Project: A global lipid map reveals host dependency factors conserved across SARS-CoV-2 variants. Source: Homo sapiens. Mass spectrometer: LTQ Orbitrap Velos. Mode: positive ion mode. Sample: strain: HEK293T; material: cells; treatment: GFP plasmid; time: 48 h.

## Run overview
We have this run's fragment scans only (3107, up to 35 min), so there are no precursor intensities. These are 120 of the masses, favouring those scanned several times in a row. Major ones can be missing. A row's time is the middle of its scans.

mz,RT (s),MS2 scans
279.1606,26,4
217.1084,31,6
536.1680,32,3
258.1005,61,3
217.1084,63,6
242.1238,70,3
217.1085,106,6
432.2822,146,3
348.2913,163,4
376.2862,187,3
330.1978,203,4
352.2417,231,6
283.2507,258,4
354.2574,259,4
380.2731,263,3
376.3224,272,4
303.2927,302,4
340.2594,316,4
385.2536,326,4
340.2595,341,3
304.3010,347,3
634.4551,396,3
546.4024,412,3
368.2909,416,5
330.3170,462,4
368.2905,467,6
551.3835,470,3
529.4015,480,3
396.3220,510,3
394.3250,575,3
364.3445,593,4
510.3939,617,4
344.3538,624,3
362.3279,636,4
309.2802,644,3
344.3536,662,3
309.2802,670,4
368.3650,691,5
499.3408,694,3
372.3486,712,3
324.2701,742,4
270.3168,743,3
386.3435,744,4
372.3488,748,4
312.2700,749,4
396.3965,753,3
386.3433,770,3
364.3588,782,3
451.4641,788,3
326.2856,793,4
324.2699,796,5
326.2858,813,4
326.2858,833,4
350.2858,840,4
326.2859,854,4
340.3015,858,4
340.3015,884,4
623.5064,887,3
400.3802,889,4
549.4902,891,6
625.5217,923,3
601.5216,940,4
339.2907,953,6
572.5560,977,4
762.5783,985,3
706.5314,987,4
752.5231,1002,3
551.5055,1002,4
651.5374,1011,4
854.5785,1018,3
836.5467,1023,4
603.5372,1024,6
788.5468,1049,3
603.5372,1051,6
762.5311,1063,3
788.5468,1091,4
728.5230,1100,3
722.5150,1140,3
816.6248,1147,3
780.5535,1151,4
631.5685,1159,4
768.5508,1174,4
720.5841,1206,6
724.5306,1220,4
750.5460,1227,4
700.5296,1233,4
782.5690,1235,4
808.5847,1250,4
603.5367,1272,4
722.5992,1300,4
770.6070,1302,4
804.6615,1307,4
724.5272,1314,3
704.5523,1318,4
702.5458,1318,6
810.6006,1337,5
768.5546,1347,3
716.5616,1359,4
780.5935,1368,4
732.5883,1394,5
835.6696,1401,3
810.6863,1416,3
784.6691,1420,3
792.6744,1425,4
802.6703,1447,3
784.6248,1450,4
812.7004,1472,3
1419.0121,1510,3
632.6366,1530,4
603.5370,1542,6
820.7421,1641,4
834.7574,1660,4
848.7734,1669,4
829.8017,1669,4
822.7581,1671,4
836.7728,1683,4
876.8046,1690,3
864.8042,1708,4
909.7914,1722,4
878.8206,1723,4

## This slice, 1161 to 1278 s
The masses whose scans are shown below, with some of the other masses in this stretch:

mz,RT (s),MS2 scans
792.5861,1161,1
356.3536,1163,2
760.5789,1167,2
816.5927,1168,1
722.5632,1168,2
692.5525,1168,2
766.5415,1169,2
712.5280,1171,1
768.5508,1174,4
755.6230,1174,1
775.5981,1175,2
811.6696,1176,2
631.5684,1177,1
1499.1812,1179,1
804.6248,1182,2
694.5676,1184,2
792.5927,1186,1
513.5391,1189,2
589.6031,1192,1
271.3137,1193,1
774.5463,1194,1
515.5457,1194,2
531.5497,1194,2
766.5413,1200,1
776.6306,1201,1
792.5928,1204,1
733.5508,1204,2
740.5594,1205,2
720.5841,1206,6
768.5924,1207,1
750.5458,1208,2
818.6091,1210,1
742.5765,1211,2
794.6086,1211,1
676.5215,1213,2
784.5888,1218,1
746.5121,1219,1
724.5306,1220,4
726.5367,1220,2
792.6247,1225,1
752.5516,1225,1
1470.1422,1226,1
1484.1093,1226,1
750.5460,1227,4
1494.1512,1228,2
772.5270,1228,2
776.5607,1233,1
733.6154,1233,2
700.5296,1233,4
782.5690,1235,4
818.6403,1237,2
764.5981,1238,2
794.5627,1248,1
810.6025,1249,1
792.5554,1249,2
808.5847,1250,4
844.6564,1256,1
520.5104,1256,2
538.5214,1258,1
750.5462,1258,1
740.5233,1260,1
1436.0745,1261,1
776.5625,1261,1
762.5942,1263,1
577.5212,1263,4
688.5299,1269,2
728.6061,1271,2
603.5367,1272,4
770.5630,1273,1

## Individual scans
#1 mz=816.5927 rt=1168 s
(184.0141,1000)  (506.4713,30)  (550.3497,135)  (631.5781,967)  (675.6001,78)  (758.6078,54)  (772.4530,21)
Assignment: Tentative composition C48H83NO7P+. A better scan would help confirm this.

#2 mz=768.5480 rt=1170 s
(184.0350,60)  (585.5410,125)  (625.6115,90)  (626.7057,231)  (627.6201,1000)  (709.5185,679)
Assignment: Tentative composition C43H77NO8P+. What was isolated is the M+2 isotope of that ion.

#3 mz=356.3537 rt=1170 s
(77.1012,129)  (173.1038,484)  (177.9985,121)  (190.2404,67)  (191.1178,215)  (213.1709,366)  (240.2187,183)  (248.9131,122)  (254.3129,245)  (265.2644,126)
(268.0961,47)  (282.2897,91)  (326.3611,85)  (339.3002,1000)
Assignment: Composition C22H46NO2+; not identified further. Some main peaks are unassigned, so the spectrum may be mixed.

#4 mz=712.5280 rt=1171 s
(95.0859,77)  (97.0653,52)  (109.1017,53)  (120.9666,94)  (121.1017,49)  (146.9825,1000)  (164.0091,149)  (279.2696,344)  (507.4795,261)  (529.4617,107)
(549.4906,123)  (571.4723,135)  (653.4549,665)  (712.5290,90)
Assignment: Probably PC O-30:1, C38H76NO7P, as [M+Na]+. Estimated probability 0.87.
Assigned peaks:
  95.0859: C7H11+
  97.0653: C6H9O+
  109.1017: C8H13+
  121.1017: C9H13+
  146.9825: C2H5NaO4P+
  164.0091: C2H8NNaO4P+
  279.2696: C19H35O+
  507.4795: C33H63O3+
  529.4617: C33H62NaO3+ loss of C5H14NO4P
  549.4906: C35H65O4+
  653.4549: C35H67NaO7P+ loss of C3H9N
  712.5290: precursor

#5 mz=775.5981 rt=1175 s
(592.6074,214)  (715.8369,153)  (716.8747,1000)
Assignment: Tentative composition C42H84N2O8P+. A better scan would help confirm this. Some main peaks are unassigned, so the spectrum may be mixed.

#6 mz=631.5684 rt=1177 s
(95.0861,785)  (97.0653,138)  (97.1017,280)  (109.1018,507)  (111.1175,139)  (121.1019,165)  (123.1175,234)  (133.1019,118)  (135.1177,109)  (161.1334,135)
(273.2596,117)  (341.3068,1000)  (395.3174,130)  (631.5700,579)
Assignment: C41H75O4+; most likely C41H76O5 as [M+H-H2O]+. No structure assigned. Estimated probability 0.91. Likely class: Glycerolipids.
Assigned peaks:
  95.0861: C7H11+
  97.0653: C6H9O+
  97.1017: C7H13+
  109.1018: C8H13+
  111.1175: C8H15+
  121.1019: C9H13+
  123.1175: C9H15+
  133.1019: C10H13+
  135.1177: C10H15+
  161.1334: C12H17+
  273.2596: C20H33+
  341.3068: C21H41O3+
  395.3174: C24H43O4+
  631.5700: precursor

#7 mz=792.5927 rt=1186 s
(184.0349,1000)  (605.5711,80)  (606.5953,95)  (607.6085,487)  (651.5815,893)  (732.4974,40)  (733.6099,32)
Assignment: Tentative composition C46H83NO7P+. A better scan would help confirm this.

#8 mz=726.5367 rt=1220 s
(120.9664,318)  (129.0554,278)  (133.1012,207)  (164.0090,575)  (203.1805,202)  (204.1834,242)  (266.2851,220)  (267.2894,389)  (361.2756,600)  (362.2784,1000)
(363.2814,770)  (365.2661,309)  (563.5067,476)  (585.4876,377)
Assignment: Tentative composition C41H75NO7P+. What was isolated is the M+2 isotope of that ion.

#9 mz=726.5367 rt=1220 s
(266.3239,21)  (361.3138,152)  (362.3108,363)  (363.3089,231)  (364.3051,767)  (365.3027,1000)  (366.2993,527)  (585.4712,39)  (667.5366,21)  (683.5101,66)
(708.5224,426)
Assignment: Tentative composition C41H75NO7P+. What was isolated is the M+2 isotope of that ion.

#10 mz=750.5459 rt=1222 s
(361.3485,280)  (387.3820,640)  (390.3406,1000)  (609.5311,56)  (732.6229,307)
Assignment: Tentative composition C43H77NO7P+. A better scan would help confirm this.

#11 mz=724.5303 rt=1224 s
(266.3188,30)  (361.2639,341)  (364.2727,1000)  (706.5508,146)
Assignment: Tentative composition C41H75NO7P+.

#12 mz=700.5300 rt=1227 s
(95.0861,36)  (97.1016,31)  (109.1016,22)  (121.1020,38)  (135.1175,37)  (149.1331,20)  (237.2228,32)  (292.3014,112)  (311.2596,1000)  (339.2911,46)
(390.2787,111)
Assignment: Probably PE O-34:3, C39H74NO7P, as [M+H]+. Estimated probability 0.90.
Assigned peaks:
  292.3014: C20H38N+
  311.2596: C19H35O3+
  339.2911: C21H39O3+
  390.2787: C20H41NO4P+

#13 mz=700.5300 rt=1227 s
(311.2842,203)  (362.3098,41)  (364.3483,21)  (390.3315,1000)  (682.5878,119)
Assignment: Composition C39H75NO7P+; not identified further. Estimated probability 0.98. Likely class: Glycerophospholipids. A better scan would help confirm this.

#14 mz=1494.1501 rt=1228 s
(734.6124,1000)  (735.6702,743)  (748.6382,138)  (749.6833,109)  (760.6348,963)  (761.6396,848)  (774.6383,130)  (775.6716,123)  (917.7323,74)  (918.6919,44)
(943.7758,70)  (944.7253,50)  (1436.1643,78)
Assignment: Tentative composition C80H164N2NaO16P2+. Another ion of the same compound would help confirm this. Some main peaks are unassigned, so the spectrum may be mixed.

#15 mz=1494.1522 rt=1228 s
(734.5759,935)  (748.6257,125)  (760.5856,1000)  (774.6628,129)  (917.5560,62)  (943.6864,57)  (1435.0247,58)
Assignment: Tentative composition C80H164N2NaO16P2+. Another ion of the same compound would help confirm this. Some main peaks are unassigned, so the spectrum may be mixed.

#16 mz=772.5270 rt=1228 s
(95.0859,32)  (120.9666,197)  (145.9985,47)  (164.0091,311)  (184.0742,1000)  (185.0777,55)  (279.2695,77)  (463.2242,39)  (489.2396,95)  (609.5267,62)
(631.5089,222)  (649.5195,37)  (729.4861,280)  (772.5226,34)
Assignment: Tentative composition C43H76NNaO7P+. Estimated probability 0.76. Likely class: Glycerophospholipids.
Assigned peaks:
  145.9985: C2H6NNaO3P+
  164.0091: C2H8NNaO4P+
  279.2695: C19H35O+
  489.2396: C25H39NaO6P+
  631.5089: C41H68NaO3+ loss of C2H8NO4P
  729.4861: C41H71NaO7P+ loss of C2H5N
  772.5226: precursor

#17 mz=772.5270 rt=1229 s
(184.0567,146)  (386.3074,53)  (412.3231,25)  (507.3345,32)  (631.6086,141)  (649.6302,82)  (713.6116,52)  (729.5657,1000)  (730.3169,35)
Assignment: Tentative composition C43H76NNaO7P+. A better scan would help confirm this. Some main peaks are unassigned, so the spectrum may be mixed.

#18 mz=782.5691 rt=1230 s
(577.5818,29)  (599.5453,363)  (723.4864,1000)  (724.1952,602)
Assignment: Tentative composition C42H82NNaO8P+.

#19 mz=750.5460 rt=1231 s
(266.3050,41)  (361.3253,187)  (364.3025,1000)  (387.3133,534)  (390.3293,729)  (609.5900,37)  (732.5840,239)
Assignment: Tentative composition C43H77NO7P+. Estimated probability 0.78.
Assigned peaks:
  364.3025: C26H38N+

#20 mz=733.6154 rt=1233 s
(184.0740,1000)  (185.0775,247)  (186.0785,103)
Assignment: Tentative composition C41H84N2O6P+. Estimated probability 0.86. Likely class: Sphingolipids. What was isolated is the M+2 isotope of that ion.

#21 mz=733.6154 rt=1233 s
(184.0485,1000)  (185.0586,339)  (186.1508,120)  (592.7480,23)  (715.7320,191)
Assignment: Tentative composition C41H84N2O6P+. What was isolated is the M+2 isotope of that ion.

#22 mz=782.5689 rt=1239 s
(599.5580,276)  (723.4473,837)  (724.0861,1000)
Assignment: Tentative composition C42H82NNaO8P+. A better scan would help confirm this. Some main peaks are unassigned, so the spectrum may be mixed.

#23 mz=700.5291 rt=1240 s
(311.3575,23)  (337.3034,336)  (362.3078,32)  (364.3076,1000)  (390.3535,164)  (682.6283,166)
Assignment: Tentative composition C39H75NO7P+. A better scan would help confirm this.

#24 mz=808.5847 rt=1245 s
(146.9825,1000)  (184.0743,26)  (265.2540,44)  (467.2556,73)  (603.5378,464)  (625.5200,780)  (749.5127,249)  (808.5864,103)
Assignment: Composition C44H84NNaO8P+; not identified further. Estimated probability 0.95. Likely class: Glycerophospholipids.
Assigned peaks:
  146.9825: C2H5NaO4P+
  265.2540: C18H33O+
  467.2556: C23H41NaO6P+
  603.5378: C39H71O4+
  749.5127: C41H75NaO8P+ loss of C3H9N
  808.5864: precursor

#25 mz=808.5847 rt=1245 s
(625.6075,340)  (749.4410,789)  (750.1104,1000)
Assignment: Composition C44H84NNaO8P+; not identified further. A better scan would help confirm this. Some main peaks are unassigned, so the spectrum may be mixed.

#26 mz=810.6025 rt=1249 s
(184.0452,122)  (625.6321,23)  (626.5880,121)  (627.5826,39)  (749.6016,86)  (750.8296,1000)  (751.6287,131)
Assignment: Composition C46H85NO8P+; not identified further. A better scan would help confirm this. Some main peaks are unassigned, so the spectrum may be mixed.

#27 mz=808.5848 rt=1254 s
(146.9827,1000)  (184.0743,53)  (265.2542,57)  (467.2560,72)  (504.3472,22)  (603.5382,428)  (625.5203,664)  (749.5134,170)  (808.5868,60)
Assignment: Tentative composition C44H84NNaO8P+. A better scan would help confirm this. Estimated probability 0.75.
Assigned peaks:
  146.9827: C2H5NaO4P+
  265.2542: C18H33O+
  467.2560: C23H41NaO6P+
  603.5382: C39H71O4+
  749.5134: C41H75NaO8P+ loss of C3H9N
  808.5868: precursor

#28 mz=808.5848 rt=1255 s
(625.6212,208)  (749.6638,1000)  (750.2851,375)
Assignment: Tentative composition C44H84NNaO8P+. A better scan would help confirm this. Some main peaks are unassigned, so the spectrum may be mixed.

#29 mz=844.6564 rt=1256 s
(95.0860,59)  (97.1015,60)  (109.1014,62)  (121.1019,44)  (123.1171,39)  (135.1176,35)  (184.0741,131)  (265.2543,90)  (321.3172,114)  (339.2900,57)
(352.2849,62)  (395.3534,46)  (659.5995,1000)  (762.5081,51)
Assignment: Low-mass fragments fit 109.1014 C8H13+, 97.1015 C7H13+, 95.0860 C7H11+.

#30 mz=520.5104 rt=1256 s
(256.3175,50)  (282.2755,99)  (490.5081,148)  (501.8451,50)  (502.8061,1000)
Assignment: Likely inorganic or metal-containing ion. A better scan would help confirm this. Estimated probability 0.78.

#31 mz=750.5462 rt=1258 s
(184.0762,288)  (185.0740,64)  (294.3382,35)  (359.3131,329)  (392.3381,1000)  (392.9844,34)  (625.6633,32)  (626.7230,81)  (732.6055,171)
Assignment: Tentative composition C43H77NO7P+. A better scan would help confirm this.

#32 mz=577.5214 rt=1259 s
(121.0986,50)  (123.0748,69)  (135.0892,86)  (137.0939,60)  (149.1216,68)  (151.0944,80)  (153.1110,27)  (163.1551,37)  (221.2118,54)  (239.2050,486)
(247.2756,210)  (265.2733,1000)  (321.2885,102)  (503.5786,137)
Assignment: Composition C37H69O4+; not identified further. A better scan would help confirm this. Some main peaks are unassigned, so the spectrum may be mixed.

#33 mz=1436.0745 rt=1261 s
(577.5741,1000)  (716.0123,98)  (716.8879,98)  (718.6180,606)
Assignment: Tentative composition C78H153N2O16P2+. Another ion of the same compound would help confirm this. Some main peaks are unassigned, so the spectrum may be mixed.

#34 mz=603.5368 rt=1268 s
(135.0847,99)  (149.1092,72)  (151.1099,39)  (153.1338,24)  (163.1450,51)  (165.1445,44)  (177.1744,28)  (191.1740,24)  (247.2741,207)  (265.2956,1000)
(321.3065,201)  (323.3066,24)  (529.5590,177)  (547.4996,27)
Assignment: Tentative composition C39H71O4+. A better scan would help confirm this. Some main peaks are unassigned, so the spectrum may be mixed.

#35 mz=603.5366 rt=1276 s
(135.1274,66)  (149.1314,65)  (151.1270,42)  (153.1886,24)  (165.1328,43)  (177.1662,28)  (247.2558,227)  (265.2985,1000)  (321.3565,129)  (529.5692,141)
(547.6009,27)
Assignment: Tentative composition C39H71O4+. Some main peaks are unassigned, so the spectrum may be mixed.

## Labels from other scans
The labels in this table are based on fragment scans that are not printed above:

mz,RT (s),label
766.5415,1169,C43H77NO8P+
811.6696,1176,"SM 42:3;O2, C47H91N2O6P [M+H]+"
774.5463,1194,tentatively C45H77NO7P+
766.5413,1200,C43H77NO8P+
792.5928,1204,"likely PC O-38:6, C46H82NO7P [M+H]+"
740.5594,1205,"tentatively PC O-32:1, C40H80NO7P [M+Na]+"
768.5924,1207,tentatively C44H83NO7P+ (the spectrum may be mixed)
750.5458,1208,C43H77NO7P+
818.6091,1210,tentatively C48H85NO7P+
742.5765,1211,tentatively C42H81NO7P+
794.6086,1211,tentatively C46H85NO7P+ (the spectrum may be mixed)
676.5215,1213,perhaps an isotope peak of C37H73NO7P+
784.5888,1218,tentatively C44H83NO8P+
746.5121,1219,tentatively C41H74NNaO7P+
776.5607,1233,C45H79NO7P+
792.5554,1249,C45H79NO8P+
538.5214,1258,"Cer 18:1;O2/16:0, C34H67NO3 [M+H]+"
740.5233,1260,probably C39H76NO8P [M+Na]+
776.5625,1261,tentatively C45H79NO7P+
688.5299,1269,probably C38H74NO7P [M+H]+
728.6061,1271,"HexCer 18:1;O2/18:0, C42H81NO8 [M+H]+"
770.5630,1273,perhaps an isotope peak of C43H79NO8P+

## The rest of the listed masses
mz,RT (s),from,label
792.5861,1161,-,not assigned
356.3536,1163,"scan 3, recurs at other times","probably C22H46NO2+ (the spectrum may be mixed) (perhaps background, or a peak's tail)"
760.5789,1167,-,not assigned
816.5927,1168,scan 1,tentatively C48H83NO7P+
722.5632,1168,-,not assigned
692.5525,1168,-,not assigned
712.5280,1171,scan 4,"likely PC O-30:1, C38H76NO7P [M+Na]+"
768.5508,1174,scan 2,perhaps an isotope peak of C43H77NO8P+
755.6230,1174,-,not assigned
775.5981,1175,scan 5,tentatively C42H84N2O8P+ (the spectrum may be mixed)
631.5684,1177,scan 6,probably C41H76O5 [M+H-H2O]+
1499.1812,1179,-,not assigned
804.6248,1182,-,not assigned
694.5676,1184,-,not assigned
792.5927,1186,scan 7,tentatively C46H83NO7P+
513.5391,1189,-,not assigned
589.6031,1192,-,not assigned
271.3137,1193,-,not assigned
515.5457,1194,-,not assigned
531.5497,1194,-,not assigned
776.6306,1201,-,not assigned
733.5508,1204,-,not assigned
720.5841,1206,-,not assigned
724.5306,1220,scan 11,tentatively C41H75NO7P+
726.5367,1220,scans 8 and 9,perhaps an isotope peak of C41H75NO7P+
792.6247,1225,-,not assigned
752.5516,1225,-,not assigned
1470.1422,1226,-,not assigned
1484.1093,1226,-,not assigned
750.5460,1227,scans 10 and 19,tentatively C43H77NO7P+
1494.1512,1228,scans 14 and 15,tentatively C80H164N2NaO16P2+ (the spectrum may be mixed)
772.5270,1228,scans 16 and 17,tentatively C43H76NNaO7P+
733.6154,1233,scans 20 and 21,perhaps an isotope peak of C41H84N2O6P+
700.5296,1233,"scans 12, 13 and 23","likely PE O-34:3, C39H74NO7P [M+H]+"
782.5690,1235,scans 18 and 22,tentatively C42H82NNaO8P+
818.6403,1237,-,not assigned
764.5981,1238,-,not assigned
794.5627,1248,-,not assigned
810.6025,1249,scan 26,probably C46H85NO8P+ (the spectrum may be mixed)
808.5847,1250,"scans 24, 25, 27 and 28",C44H84NNaO8P+
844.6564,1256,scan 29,not assigned
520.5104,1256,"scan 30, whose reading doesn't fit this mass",not assigned
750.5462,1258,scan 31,tentatively C43H77NO7P+
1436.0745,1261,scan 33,tentatively C78H153N2O16P2+ (the spectrum may be mixed)
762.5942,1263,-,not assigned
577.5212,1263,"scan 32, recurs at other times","probably C37H69O4+ (the spectrum may be mixed) (perhaps background, or a peak's tail)"
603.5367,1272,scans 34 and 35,tentatively C39H71O4+ (the spectrum may be mixed)